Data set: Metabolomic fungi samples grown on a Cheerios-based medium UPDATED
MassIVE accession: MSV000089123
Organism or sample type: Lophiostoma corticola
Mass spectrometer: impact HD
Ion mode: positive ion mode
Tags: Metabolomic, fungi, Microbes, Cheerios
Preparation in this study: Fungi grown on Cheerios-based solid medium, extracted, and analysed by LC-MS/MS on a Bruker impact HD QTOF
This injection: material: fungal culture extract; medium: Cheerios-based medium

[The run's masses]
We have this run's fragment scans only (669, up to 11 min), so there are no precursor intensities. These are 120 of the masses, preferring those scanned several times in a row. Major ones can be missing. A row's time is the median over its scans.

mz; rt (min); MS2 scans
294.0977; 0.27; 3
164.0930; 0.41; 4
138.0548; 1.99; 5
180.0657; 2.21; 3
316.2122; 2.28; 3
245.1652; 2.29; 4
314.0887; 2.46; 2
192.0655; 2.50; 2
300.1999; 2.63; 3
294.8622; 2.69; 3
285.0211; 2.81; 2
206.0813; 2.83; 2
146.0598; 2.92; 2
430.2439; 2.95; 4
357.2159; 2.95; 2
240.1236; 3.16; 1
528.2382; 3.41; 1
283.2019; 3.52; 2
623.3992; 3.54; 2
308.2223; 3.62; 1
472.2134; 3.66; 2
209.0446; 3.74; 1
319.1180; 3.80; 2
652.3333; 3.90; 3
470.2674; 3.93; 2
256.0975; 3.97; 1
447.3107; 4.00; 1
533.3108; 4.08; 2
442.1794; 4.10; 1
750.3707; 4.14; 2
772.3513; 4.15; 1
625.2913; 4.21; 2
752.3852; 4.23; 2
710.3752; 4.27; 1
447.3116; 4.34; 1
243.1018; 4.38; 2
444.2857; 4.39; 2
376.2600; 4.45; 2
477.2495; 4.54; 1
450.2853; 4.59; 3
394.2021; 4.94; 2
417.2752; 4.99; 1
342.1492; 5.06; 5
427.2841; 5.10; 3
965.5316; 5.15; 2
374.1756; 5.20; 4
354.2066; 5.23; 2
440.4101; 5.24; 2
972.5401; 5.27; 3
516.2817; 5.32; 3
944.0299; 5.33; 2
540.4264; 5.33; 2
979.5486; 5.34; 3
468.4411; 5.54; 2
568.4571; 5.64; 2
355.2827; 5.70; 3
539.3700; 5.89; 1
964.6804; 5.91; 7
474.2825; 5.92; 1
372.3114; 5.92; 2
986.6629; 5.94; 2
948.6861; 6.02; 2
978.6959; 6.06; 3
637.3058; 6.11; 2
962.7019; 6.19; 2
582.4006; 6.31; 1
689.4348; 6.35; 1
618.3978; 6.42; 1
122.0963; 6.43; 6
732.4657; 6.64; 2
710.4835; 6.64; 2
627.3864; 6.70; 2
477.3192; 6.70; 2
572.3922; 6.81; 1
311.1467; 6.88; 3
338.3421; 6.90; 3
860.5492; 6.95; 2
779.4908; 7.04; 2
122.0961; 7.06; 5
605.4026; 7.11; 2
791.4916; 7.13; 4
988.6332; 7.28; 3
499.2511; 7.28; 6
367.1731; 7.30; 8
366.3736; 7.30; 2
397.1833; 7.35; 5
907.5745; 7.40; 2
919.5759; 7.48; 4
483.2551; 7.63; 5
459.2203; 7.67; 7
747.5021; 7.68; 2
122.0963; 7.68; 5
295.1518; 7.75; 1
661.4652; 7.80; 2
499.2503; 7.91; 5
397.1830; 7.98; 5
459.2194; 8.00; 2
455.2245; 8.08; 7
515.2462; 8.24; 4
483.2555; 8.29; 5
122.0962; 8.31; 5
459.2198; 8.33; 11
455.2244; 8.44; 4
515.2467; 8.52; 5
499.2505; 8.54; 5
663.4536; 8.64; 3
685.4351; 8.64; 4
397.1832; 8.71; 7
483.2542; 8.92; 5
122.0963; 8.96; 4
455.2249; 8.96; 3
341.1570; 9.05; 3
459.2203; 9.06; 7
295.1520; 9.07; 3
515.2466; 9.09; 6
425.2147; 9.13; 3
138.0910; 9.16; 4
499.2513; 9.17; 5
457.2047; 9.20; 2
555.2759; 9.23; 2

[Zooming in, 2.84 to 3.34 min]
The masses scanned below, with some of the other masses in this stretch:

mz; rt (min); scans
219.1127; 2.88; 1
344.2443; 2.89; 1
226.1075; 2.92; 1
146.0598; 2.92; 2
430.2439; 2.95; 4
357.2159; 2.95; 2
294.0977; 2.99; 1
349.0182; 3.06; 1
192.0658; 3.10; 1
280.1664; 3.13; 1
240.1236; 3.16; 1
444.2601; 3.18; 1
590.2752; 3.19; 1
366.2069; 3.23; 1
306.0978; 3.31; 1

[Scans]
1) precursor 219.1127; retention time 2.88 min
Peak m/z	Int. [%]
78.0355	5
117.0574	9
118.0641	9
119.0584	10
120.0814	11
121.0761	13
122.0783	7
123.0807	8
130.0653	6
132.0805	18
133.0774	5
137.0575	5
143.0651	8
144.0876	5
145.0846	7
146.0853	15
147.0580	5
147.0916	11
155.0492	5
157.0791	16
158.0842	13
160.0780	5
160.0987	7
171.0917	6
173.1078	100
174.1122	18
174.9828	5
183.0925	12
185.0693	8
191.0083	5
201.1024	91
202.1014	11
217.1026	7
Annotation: C12H15N2O2+; most likely C12H14N2O2 as [M+H]+. No structure assigned. (p = 0.95).
Peaks: m/z 201.1024 C12H13N2O+ (H2O lost); m/z 183.0925 C12H11N2+ (2 H2O lost); m/z 173.1078 C11H13N2+ (CH2O2 lost); m/z 171.0917 C11H11N2+ (CH4O2 lost); m/z 158.0842 C10H10N2+•; m/z 155.0492 C11H7O+; m/z 147.0916 C9H11N2+ (C3H4O2 lost); m/z 132.0805 C9H10N+ (C3H5NO2 lost); m/z 130.0653 C9H8N+ (C3H7NO2 lost); m/z 121.0761 C7H9N2+ (C5H6O2 lost); m/z 120.0814 C8H10N+ (C4H5NO2 lost)
Candidates for C12H14N2O2 [M+H]+, with the chance of each: [5-[(3,6-dimethylpyrazin-2-yl)methyl]furan-2-yl]methanol, Cc1cnc(C)c(Cc2ccc(CO)o2)n1, p=0.06; [5-[(3,5-dimethylpyrazin-2-yl)methyl]furan-2-yl]methanol, Cc1cnc(Cc2ccc(CO)o2)c(C)n1, p=0.05; not listed, p=0.89

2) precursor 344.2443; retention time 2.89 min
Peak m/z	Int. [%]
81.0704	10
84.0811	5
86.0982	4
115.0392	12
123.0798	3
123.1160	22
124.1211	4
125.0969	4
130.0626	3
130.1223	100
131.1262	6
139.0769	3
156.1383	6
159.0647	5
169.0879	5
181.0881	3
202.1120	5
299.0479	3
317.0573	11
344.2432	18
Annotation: C18H34NO5+; most likely C18H33NO5 as [M+H]+. No structure assigned. (p = 0.89).
Peaks: m/z 344.2432 precursor; m/z 159.0647 C7H11O4+ (C11H23NO lost); m/z 156.1383 C9H18NO+ (C9H16O4 lost); m/z 130.1223 C7H16NO+; m/z 123.1160 C9H15+; m/z 115.0392 C5H7O3+; m/z 84.0811 C5H10N+; m/z 81.0704 C6H9+

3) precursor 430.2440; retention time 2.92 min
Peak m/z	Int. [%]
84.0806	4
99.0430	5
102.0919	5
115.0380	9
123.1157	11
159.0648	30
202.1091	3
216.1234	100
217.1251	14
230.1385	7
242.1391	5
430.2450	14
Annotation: [M+H]+ of C21H35NO8, probably COC(=O)CCC(=O)OCCN1C(C)(C)CC(OC(=O)CCC(=O)OC)CC1(C)C. (p = 0.77). Likely class: Carboxylic acids and derivatives.
Peaks: m/z 430.2450 precursor; m/z 242.1391 C12H20NO4+ (C9H16O4 lost); m/z 230.1385 C11H20NO4+; m/z 216.1234 C10H18NO4+; m/z 159.0648 C7H11O4+ (piece *CCOC(=O)CCC(=O)OC); m/z 102.0919 C5H12NO+
Candidates for C21H35NO8 [M+H]+, with the chance of each: COC(=O)CCC(=O)OCCN1C(C)(C)CC(OC(=O)CCC(=O)OC)CC1(C)C, p=0.77; not listed, p=0.23

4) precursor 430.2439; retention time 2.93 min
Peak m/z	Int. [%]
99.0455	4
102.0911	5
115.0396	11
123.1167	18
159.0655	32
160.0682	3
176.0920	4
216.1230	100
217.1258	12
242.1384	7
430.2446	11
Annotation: [M+H]+ of C21H35NO8, probably COC(=O)CCC(=O)OCCN1C(C)(C)CC(OC(=O)CCC(=O)OC)CC1(C)C. (p = 0.78). Likely class: Carboxylic acids and derivatives.
Peaks: m/z 430.2446 precursor; m/z 242.1384 C12H20NO4+ (C9H16O4 lost); m/z 216.1230 C10H18NO4+; m/z 159.0655 C7H11O4+ (piece *CCOC(=O)CCC(=O)OC); m/z 123.1167 C9H15+; m/z 115.0396 C5H7O3+ (piece *C(=O)CCC(=O)OC); m/z 102.0911 C5H12NO+
Candidates for C21H35NO8 [M+H]+, with the chance of each: COC(=O)CCC(=O)OCCN1C(C)(C)CC(OC(=O)CCC(=O)OC)CC1(C)C, p=0.78; not listed, p=0.22

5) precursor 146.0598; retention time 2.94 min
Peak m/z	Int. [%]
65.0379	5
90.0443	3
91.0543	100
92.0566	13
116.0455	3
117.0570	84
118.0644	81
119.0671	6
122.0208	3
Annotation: Ion formula C9H8NO+; adduct and structure open. (p = 1.00).
Peaks: m/z 118.0644 C8H8N+ (CO lost); m/z 117.0570 C8H7N+•; m/z 91.0543 C7H7+ (C2HNO lost); m/z 65.0379 C5H5+ (C4H3NO lost)

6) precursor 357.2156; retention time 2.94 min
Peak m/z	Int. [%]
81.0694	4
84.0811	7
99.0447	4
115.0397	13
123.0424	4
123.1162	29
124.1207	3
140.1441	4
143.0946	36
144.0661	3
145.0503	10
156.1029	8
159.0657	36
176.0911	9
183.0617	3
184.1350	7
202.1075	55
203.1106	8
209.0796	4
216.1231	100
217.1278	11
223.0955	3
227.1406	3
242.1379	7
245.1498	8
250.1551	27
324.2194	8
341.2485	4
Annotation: Reads as magnesium adduct ion (MgC17H34N2O2Cl+). (p = 0.51)

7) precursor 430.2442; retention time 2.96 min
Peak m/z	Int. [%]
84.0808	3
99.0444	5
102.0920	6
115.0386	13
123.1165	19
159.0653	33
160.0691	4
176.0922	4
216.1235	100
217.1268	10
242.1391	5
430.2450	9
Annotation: [M+H]+ of C21H35NO8, probably COC(=O)CCC(=O)OCCN1C(C)(C)CC(OC(=O)CCC(=O)OC)CC1(C)C. (p = 0.78). Likely class: Carboxylic acids and derivatives.
Peaks: m/z 430.2450 precursor; m/z 242.1391 C12H20NO4+ (C9H16O4 lost); m/z 216.1235 C10H18NO4+; m/z 159.0653 C7H11O4+ (piece *CCOC(=O)CCC(=O)OC); m/z 123.1165 C9H15+; m/z 115.0386 C5H7O3+ (piece *C(=O)CCC(=O)OC); m/z 102.0920 C5H12NO+; m/z 99.0444 C5H7O2+
Candidates for C21H35NO8 [M+H]+, with the chance of each: COC(=O)CCC(=O)OCCN1C(C)(C)CC(OC(=O)CCC(=O)OC)CC1(C)C, p=0.78; not listed, p=0.22

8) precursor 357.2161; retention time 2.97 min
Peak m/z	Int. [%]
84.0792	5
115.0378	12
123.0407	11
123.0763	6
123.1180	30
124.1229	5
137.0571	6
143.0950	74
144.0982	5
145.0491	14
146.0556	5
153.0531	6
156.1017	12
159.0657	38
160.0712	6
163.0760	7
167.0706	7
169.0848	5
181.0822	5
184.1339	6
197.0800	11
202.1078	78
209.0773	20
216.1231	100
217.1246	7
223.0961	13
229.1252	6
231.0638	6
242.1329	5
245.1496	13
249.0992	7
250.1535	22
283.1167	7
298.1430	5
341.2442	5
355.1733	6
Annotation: Reads as magnesium adduct ion (MgC17H34N2O2Cl+). (p = 0.51)

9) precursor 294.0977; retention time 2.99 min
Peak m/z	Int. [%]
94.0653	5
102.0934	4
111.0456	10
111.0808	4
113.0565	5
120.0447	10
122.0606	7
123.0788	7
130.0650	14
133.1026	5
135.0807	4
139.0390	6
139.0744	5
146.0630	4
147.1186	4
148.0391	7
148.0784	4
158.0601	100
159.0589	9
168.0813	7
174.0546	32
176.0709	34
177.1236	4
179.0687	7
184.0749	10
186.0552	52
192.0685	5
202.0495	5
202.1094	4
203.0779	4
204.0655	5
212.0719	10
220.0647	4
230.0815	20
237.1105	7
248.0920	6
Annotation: C14H16NO6+; most likely C14H15NO6 as [M+H]+. No structure assigned. (p = 0.70).
Peaks: m/z 248.0920 C13H14NO4+ (CH2O2 lost); m/z 230.0815 C13H12NO3+ (CH2O2 + H2O lost); m/z 204.0655 C11H10NO3+ (C3H6O3 lost); m/z 202.0495 C11H8NO3+ (C3H8O3 lost); m/z 186.0552 C11H8NO2+ (C3H8O4 lost); m/z 184.0749 C12H10NO+ (C2H6O5 lost); m/z 176.0709 C10H10NO2+ (C4H6O4 lost); m/z 174.0546 C10H8NO2+ (C4H8O4 lost); m/z 168.0813 C12H10N+ (C2H6O6 lost); m/z 158.0601 C10H8NO+ (C4H8O5 lost); m/z 148.0391 C8H6NO2+ (C6H10O4 lost); m/z 139.0744 C8H11O2+ (C6H5NO4 lost); m/z 139.0390 C7H7O3+ (C7H9NO3 lost); m/z 135.0807 C9H11O+ (C5H5NO5 lost); m/z 130.0650 C9H8N+ (C5H8O6 lost); m/z 122.0606 C7H8NO+ (C7H8O5 lost); m/z 120.0447 C7H6NO+ (C7H10O5 lost); m/z 111.0808 C7H11O+ (C7H5NO5 lost); m/z 94.0653 C6H8N+

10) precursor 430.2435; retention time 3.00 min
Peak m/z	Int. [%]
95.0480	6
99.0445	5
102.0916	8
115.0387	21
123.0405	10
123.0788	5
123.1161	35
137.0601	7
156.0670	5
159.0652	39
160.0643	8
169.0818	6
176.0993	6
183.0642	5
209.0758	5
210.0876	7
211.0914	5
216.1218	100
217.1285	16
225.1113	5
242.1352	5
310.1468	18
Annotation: Ion formula probably C21H36NO8+. This scan alone may not settle the call.

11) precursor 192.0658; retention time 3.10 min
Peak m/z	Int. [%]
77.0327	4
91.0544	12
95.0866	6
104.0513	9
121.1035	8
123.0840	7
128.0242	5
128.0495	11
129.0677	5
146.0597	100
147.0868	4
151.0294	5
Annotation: C10H10NO3+; most likely C10H9NO3 as [M+H]+. No structure assigned. (p = 0.90).
Peaks: m/z 146.0597 C9H8NO+ (CH2O2 lost); m/z 128.0495 C9H6N+ (CH2O2 + H2O lost); m/z 91.0544 C7H7+ (C3H3NO3 lost)

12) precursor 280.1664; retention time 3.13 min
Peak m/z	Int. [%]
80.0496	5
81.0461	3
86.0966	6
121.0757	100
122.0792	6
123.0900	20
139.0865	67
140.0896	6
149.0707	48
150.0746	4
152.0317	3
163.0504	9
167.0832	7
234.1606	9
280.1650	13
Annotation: C14H22N3O3+; most likely C14H21N3O3 as [M+H]+. No structure assigned. (p = 0.99). Likely class: Carboxylic acids and derivatives.
Peaks: m/z 280.1650 precursor; m/z 234.1606 C13H20N3O+ (CH2O2 lost); m/z 163.0504 C8H7N2O2+ (C6H15NO lost); m/z 149.0707 C8H9N2O+ (C6H13NO2 lost); m/z 139.0865 C7H11N2O+ (C7H11NO2 lost); m/z 121.0757 C7H9N2+ (C7H13NO3 lost); m/z 86.0966 C5H12N+ (C9H10N2O3 lost); m/z 80.0496 C5H6N+
Candidates for C14H21N3O3 [M+H]+, with the chance of each: Cc1nc(C)c(C(=O)NC(CC(C)C)C(=O)O)nc1C, p=0.07; CCC(C)C(NC(=O)c1nc(C)c(C)nc1C)C(=O)O, p=0.04; not listed, p=0.89

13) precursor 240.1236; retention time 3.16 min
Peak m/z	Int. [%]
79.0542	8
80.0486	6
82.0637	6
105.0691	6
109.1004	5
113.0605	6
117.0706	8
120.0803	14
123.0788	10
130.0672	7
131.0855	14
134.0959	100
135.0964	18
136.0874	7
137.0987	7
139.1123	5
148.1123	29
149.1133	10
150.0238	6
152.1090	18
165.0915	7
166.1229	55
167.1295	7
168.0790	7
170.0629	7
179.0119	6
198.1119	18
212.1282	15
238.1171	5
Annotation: C12H18NO4+; most likely C12H17NO4 as [M+H]+. No structure assigned. (p = 0.82).
Peaks: m/z 212.1282 C11H18NO3+ (CO lost); m/z 198.1119 C10H16NO3+ (C2H2O lost); m/z 166.1229 C10H16NO+ (C2H2O3 lost); m/z 165.0915 C10H13O2+ (C2H5NO2 lost); m/z 148.1123 C10H14N+ (C2H4O4 lost); m/z 139.1123 C9H15O+ (C3H3NO3 lost); m/z 134.0959 C9H12N+ (C3H6O4 lost); m/z 131.0855 C10H11+ (C2H7NO4 lost); m/z 120.0803 C8H10N+ (C4H8O4 lost); m/z 117.0706 C9H9+ (C3H9NO4 lost); m/z 113.0605 C6H9O2+ (C6H9NO2 lost); m/z 109.1004 C8H13+ (C4H5NO4 lost); m/z 105.0691 C8H9+ (C4H9NO4 lost); m/z 80.0486 C5H6N+ (C7H12O4 lost); m/z 79.0542 C6H7+ (C6H11NO4 lost)

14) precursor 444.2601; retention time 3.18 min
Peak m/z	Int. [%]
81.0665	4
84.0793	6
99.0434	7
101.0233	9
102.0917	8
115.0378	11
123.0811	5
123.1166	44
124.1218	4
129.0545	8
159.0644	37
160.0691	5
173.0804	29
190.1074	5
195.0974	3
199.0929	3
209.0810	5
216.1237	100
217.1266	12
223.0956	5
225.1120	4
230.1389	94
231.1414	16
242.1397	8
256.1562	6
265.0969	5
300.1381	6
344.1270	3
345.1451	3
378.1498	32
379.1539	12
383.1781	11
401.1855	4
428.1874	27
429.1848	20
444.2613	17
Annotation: Ion formula probably C22H38NO8+. (p = 0.69).
Peaks: m/z 444.2613 precursor; m/z 242.1397 C12H20NO4+; m/z 230.1389 C11H20NO4+; m/z 225.1120 C12H17O4+; m/z 216.1237 C10H18NO4+; m/z 209.0810 C11H13O4+; m/z 190.1074 C8H16NO4+; m/z 173.0804 C8H13O4+; m/z 159.0644 C7H11O4+; m/z 129.0545 C6H9O3+; m/z 123.1166 C9H15+; m/z 102.0917 C5H12NO+; m/z 101.0233 C4H5O3+; m/z 99.0434 C5H7O2+
Candidates for C22H37NO8 [M+H]+, with the chance of each: CCOC(=O)CCC(=O)OCCN1C(C)(C)CC(OC(=O)CCC(=O)OC)CC1(C)C (in silico), p=0.12; not listed, p=0.88

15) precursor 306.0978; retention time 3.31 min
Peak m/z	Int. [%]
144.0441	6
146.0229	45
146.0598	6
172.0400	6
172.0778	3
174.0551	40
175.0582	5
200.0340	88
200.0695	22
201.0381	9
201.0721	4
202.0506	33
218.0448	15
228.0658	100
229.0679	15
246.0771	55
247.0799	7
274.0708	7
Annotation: Ion formula probably C15H16NO6+. (p = 0.81).
Peaks: m/z 274.0708 C14H12NO5+ (CH4O lost); m/z 246.0771 C13H12NO4+ (C2H4O2 lost); m/z 228.0658 C13H10NO3+ (C2H6O3 lost); m/z 218.0448 C11H8NO4+ (C4H8O2 lost); m/z 202.0506 C11H8NO3+ (C4H8O3 lost); m/z 200.0340 C11H6NO3+ (C4H10O3 lost); m/z 174.0551 C10H8NO2+ (C5H8O4 lost); m/z 172.0400 C10H6NO2+ (C5H10O4 lost); m/z 146.0598 C9H8NO+ (C6H8O5 lost); m/z 144.0441 C9H6NO+ (C6H10O5 lost)

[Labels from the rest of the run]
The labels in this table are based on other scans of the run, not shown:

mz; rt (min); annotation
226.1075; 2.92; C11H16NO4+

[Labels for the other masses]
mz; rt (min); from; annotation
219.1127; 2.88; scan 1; probably C12H14N2O2 [M+H]+
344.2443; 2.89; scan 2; probably C18H33NO5 [M+H]+
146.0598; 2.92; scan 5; C9H8NO+
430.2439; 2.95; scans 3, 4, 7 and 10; likely COC(=O)CCC(=O)OCCN1C(C)(C)CC(OC(=O)CCC(=O)OC)CC1(C)C, C21H35NO8 [M+H]+, usually a lab contaminant
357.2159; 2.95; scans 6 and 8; probably a magnesium adduct ion
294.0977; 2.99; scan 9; probably C14H15NO6 [M+H]+
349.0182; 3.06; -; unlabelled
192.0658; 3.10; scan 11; probably C10H9NO3 [M+H]+
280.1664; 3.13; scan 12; probably C14H21N3O3 [M+H]+
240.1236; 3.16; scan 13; probably C12H17NO4 [M+H]+
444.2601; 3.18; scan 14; tentatively C22H38NO8+
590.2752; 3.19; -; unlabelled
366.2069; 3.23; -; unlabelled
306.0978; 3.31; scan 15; tentatively C15H16NO6+